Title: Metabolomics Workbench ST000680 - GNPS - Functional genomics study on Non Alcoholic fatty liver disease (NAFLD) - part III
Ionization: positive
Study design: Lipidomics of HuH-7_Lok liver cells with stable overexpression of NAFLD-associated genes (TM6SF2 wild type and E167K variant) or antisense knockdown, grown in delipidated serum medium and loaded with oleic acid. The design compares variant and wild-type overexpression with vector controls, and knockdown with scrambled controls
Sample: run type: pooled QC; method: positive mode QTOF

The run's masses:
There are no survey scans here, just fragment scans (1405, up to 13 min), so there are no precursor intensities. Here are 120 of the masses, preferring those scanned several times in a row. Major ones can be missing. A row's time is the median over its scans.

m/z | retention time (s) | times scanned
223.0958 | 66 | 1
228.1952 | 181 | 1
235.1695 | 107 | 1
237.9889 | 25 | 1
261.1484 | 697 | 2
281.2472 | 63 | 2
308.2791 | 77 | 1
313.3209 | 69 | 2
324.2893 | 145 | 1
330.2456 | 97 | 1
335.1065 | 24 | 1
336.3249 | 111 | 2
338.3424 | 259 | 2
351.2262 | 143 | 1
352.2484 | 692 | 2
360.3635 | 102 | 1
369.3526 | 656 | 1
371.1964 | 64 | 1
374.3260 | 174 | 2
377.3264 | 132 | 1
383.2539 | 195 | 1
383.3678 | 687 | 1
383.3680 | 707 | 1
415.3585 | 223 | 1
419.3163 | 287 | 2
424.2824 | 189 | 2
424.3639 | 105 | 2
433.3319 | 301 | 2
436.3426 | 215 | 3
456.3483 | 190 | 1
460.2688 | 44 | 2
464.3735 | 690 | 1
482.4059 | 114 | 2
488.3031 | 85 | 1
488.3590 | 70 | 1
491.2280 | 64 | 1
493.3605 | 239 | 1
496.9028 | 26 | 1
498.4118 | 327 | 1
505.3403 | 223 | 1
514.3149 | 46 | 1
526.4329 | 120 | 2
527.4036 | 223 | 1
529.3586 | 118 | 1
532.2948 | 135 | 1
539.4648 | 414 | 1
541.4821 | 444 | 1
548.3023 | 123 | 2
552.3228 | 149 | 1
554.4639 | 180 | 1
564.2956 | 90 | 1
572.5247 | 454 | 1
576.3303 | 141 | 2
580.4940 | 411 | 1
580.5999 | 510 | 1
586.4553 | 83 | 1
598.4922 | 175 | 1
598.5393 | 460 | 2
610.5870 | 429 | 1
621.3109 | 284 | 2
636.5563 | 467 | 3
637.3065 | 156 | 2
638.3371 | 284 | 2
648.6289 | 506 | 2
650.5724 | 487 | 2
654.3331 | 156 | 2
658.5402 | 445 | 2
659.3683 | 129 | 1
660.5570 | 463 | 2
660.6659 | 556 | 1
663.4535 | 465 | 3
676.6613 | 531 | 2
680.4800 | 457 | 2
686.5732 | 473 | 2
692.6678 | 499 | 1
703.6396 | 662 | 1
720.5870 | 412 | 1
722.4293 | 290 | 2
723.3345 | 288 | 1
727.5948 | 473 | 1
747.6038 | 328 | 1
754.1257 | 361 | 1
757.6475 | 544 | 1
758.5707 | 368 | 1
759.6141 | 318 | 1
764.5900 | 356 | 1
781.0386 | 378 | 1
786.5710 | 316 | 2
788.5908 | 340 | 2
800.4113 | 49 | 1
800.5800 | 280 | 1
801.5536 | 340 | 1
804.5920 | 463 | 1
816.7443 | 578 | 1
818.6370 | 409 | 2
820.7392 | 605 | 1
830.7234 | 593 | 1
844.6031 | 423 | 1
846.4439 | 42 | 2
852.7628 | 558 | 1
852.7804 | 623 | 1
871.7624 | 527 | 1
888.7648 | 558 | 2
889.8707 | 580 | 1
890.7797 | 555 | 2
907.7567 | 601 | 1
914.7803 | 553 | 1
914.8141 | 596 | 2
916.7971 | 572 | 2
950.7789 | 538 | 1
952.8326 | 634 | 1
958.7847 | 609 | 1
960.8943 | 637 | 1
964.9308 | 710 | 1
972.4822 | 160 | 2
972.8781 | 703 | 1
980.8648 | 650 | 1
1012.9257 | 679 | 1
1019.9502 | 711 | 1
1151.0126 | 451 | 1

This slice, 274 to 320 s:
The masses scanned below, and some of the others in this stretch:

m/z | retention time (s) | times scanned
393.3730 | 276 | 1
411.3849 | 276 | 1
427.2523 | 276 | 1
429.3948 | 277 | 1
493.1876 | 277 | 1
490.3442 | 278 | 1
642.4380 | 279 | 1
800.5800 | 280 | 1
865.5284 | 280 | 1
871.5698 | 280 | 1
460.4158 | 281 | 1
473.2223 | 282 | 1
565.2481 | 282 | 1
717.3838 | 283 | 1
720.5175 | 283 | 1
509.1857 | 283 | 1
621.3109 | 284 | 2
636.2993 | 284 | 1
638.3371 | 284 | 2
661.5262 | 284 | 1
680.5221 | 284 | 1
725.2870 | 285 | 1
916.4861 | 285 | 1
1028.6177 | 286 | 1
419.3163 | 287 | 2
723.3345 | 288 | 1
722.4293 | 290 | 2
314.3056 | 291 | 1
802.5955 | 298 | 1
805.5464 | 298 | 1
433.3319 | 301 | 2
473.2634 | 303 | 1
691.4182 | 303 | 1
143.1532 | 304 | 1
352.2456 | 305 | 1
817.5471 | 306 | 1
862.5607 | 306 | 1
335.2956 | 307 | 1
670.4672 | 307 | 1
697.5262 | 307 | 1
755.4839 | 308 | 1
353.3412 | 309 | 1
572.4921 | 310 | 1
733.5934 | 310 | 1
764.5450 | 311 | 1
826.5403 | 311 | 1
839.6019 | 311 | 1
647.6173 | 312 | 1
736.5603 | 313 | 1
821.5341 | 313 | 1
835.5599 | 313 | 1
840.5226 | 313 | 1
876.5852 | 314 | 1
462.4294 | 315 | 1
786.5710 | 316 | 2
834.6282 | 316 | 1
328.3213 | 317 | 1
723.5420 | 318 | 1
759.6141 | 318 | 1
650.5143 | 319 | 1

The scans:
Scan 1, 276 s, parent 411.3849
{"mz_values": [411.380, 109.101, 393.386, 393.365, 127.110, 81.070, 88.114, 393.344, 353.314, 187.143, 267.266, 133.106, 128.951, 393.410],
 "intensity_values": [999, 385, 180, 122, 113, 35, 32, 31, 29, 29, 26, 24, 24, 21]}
Low-mass fragments fit 109.101 C8H13+, 81.070 C6H9+.

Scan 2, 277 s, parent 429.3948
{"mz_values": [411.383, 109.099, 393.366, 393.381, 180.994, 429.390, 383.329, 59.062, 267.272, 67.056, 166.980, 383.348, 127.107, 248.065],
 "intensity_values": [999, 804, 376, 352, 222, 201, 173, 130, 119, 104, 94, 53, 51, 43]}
Ion formula probably C26H53O4+. This ion alone may not settle the call.

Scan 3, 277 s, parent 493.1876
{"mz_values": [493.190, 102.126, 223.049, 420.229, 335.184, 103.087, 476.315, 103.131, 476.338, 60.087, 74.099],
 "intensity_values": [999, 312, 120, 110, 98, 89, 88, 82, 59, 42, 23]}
Ion formula probably C25H35O6P2+. This scan alone may not settle the call.

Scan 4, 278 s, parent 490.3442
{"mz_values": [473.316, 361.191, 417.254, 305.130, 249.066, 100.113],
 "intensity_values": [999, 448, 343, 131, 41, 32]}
Ion formula probably C29H49NO3P+. Estimated probability 0.64.
Peak formulas, by exact mass: 473.316: C29H46O3P+ (NH3 lost); 417.254: C25H38O3P+ (C4H11N lost); 361.191: C21H30O3P+; 305.130: C17H22O3P+; 249.066: C13H14O3P+

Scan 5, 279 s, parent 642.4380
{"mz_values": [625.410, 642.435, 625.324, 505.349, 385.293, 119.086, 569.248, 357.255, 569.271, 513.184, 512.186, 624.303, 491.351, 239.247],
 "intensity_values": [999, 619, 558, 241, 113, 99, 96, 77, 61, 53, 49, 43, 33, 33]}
Losses from the precursor: NH3 to 625.410. Low-mass fragments fit 119.086 C9H11+.

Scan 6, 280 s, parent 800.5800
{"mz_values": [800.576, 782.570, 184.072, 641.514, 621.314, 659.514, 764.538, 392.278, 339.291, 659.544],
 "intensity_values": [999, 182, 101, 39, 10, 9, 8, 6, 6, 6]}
A weak lead: PC 36:3;O, C44H82NO9P, [M+H]+. Estimated probability 0.58.
Peak formulas, by exact mass: 800.576: C44H83NO9P+ (precursor); 782.570: C44H81NO8P+ (H2O lost); 659.514: C41H72O4P+

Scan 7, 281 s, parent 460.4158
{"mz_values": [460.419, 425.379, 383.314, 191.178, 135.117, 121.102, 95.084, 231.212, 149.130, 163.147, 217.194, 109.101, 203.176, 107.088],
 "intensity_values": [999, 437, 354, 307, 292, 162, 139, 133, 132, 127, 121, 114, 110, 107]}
Losses from the precursor: H2O + NH3 to 425.379. Low-mass fragments fit 135.117 C10H15+, 109.101 C8H13+.

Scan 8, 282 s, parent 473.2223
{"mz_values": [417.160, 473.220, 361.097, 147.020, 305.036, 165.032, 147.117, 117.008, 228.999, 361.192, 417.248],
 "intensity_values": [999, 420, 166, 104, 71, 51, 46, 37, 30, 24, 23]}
Tentative formulas, best first: C18H34N4NaO9+ 0.09. Losses from the precursor: C4H8 to 417.160.

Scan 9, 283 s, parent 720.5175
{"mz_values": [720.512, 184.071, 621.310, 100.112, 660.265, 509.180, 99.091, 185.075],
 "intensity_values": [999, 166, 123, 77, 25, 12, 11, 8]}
Low-mass fragments fit 100.112 C6H14N+, 99.091 C5H11N2+.

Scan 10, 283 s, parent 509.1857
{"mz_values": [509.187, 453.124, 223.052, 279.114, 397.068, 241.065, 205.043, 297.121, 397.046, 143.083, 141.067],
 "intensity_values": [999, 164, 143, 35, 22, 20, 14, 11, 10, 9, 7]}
Likely metal adduct ion. Estimated probability 0.66.

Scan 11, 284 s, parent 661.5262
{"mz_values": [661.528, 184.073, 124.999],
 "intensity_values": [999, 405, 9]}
SM 31:1;O2, C36H73N2O6P, [M+H]+; sphingomyelin by its class-specific fragments. Only the total of carbons and double bonds is known.
Peak formulas, by exact mass: 661.528: C36H74N2O6P+ (precursor); 184.073: C5H15NO4P+

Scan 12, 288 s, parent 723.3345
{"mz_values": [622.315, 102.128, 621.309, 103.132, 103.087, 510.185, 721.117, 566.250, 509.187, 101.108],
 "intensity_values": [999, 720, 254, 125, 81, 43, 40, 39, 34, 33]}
Low-mass fragments fit 103.087 C4H11N2O+, 102.128 C6H16N+.

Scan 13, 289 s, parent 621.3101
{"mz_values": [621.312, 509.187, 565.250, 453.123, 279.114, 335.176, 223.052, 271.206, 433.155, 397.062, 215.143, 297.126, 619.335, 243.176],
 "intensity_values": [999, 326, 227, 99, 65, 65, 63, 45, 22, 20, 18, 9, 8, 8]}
C33H51O7P2+; most likely C33H50O7P2 as [M+H]+. No structure assigned. Estimated probability 0.94.
Peak formulas, by exact mass: 621.312: C33H51O7P2+ (precursor); 565.250: C29H43O7P2+ (C4H8 lost); 509.187: C25H35O7P2+; 453.123: C21H27O7P2+; 433.155: C19H31O7P2+; 397.062: C17H19O7P2+; 279.114: C15H20O3P+; 271.206: C19H27O+; 223.052: C11H12O3P+; 215.143: C15H19O+

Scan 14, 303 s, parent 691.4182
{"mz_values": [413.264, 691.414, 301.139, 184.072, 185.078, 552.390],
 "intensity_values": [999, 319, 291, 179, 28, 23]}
C40H60NaO8+; most likely C40H60O8 as [M+Na]+. No structure assigned. Estimated probability 0.75.
Peak formulas, by exact mass: 691.414: C40H60NaO8+ (precursor); 413.264: C24H38NaO4+

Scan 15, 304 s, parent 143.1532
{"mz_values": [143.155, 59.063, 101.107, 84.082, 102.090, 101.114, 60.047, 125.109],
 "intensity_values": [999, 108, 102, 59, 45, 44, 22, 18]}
Losses from the precursor: C3H6 to 101.107. Low-mass fragments fit 101.107 C5H13N2+.

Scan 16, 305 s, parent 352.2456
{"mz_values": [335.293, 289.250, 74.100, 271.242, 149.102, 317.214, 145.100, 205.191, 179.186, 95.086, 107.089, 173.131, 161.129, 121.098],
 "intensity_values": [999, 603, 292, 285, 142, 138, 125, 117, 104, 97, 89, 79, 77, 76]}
Low-mass fragments fit 95.086 C7H11+.

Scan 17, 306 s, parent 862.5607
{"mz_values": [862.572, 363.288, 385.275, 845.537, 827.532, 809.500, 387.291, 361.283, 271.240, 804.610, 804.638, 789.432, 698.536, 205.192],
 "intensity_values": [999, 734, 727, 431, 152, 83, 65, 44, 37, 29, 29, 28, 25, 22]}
Ion formula probably C48H81NO10P+.
Peak formulas, by exact mass: 845.537: C48H78O10P+ (NH3 lost); 385.275: C25H37O3+; 363.288: C23H39O3+

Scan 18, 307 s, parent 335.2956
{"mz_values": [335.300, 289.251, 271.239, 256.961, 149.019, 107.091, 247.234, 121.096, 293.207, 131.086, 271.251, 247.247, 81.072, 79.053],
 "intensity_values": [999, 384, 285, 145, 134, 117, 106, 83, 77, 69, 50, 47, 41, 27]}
Low-mass fragments fit 131.086 C10H11+, 121.096 C4H13N2O2+, 79.053 C6H7+.

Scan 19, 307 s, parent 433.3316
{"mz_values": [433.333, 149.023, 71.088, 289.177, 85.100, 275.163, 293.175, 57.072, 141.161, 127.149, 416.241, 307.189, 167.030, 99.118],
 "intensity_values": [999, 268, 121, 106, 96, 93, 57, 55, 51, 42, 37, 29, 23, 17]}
C27H45O4+; most likely C27H44O4 as [M+H]+. No structure assigned. This scan alone may not settle the call. Estimated probability 0.92.
Structure candidates for C27H44O4 [M+H]+, most likely first: 2-O-decyl 1-O-nonyl benzene-1,2-dicarboxylate, CCCCCCCCCCOC(=O)c1ccccc1C(=O)OCCCCCCCCC, p=13%; not listed, p=87%
Peak formulas, by exact mass: 433.333: C27H45O4+ (precursor); 307.189: C18H27O4+; 293.175: C17H25O4+; 275.163: C17H23O3+; 149.023: C8H5O3+; 127.149: C9H19+

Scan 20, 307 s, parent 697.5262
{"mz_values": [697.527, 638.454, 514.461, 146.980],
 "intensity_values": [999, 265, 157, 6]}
[M+Na]+ of SM 32:1;O2, C37H75N2O6P. Estimated probability 0.96.
Peak formulas, by exact mass: 697.527: C37H75N2NaO6P+ (precursor); 638.454: C34H66NNaO6P+ (C3H9N lost)

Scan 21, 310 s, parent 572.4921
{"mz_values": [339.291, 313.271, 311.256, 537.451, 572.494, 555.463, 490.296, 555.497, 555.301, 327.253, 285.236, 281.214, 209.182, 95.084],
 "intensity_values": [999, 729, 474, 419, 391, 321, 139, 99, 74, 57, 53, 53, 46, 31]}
Ion formula probably C33H66NO6+.
Peak formulas, by exact mass: 572.494: C33H66NO6+ (precursor); 555.463: C33H63O6+ (NH3 lost); 537.451: C33H61O5+ (H2O + NH3 lost); 339.291: C21H39O3+; 327.253: C19H35O4+

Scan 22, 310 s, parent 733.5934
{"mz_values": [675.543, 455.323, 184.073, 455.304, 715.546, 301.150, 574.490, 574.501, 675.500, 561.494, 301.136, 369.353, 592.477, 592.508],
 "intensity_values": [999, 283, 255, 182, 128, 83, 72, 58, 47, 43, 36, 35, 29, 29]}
Tentative formulas, best first: C40H81N2O9+ 0.21.

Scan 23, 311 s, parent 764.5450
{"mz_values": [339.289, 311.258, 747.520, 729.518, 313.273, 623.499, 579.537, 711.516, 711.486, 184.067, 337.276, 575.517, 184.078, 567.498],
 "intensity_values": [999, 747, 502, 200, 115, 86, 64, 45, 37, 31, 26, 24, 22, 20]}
Ion formula probably C40H79NO10P+.
Peak formulas, by exact mass: 747.520: C40H76O10P+ (NH3 lost); 711.516: C37H76O10P+ (C3H3N lost); 623.499: C34H72O7P+; 579.537: C37H71O4+; 339.289: C21H39O3+; 313.273: C19H37O3+; 311.258: C19H35O3+

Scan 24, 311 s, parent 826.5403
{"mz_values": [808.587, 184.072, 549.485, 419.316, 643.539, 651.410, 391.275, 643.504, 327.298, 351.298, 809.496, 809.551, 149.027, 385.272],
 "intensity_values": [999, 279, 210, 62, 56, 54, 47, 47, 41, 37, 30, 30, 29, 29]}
Ion formula probably C48H77NO8P+. The call may need more than this one scan.

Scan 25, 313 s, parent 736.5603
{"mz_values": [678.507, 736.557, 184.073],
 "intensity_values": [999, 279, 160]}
Ion formula probably C44H71N7NaO+. This scan alone may not settle the call. Estimated probability 0.78.
Peak formulas, by exact mass: 736.557: C44H71N7NaO+ (precursor); 678.507: C42H65N5NaO+ (C2H6N2 lost)

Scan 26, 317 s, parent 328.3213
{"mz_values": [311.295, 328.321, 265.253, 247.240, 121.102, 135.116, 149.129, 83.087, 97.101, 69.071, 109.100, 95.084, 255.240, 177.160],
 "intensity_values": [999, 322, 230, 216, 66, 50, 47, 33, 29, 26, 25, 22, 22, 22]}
Ion formula C20H42NO2+; adduct and structure open. This scan alone may not settle the call. Estimated probability 0.94.
Peak formulas, by exact mass: 328.321: C20H42NO2+ (precursor); 311.295: C20H39O2+ (NH3 lost); 265.253: C18H33O+; 135.116: C10H15+; 121.102: C9H13+

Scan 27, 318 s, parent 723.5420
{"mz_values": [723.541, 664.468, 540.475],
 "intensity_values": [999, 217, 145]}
A weak lead: SM 34:2;O2, C39H77N2O6P, [M+Na]+. Estimated probability 0.56.
Peak formulas, by exact mass: 723.541: C39H77N2NaO6P+ (precursor); 664.468: C36H68NNaO6P+ (C3H9N lost)

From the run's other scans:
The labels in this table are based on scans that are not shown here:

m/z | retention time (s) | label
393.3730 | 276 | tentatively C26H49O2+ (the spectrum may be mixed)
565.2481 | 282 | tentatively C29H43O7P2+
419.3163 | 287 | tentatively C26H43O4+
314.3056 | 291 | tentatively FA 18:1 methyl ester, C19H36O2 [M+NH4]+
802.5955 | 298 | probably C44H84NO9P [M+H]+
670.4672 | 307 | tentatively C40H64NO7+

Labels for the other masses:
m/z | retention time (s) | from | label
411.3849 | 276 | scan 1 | unassigned
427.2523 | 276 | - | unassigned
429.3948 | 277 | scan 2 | tentatively C26H53O4+
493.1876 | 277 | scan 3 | tentatively C25H35O6P2+
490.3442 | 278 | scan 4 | tentatively C29H49NO3P+
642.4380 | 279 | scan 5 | unassigned
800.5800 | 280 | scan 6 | tentatively PC 36:3;O, C44H82NO9P [M+H]+
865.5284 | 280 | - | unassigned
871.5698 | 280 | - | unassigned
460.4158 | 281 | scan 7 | unassigned
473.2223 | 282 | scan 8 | unassigned
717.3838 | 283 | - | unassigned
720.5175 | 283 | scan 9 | unassigned
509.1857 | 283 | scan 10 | probably a metal adduct ion
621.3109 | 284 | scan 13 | probably C33H50O7P2 [M+H]+
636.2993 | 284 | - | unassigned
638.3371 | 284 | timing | probably [M+NH4]+ of the molecule that gives 621.3109 (C33H50O7P2)
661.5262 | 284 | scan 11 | SM 31:1;O2, C36H73N2O6P [M+H]+
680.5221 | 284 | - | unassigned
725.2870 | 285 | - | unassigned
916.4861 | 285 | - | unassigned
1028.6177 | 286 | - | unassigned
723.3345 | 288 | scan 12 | unassigned
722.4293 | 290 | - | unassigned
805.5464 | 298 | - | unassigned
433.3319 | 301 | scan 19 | probably C27H44O4 [M+H]+
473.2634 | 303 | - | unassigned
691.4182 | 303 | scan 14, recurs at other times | probably C40H60O8 [M+Na]+ (perhaps background, or a peak's tail)
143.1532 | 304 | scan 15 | unassigned
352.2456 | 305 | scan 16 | unassigned
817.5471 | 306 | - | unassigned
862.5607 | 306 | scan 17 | tentatively C48H81NO10P+
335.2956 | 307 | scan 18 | unassigned
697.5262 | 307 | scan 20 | SM 32:1;O2, C37H75N2O6P [M+Na]+
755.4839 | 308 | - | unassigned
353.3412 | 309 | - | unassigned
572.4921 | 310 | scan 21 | tentatively C33H66NO6+
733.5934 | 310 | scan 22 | unassigned
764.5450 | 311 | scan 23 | tentatively C40H79NO10P+
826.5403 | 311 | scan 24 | tentatively C48H77NO8P+
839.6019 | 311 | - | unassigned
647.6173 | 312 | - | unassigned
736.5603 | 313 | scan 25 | tentatively C44H71N7NaO+
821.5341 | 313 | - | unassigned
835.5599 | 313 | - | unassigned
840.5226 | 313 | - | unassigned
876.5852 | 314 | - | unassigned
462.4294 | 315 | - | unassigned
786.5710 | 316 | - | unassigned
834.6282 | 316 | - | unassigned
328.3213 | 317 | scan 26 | probably C20H42NO2+
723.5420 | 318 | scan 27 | tentatively SM 34:2;O2, C39H77N2O6P [M+Na]+
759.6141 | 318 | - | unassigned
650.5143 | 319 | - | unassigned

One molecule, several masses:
- At 284 s, 2 masses probably come from one molecule, C33H50O7P2: 621.3109 [M+H]+ and 638.3371 [M+NH4]+.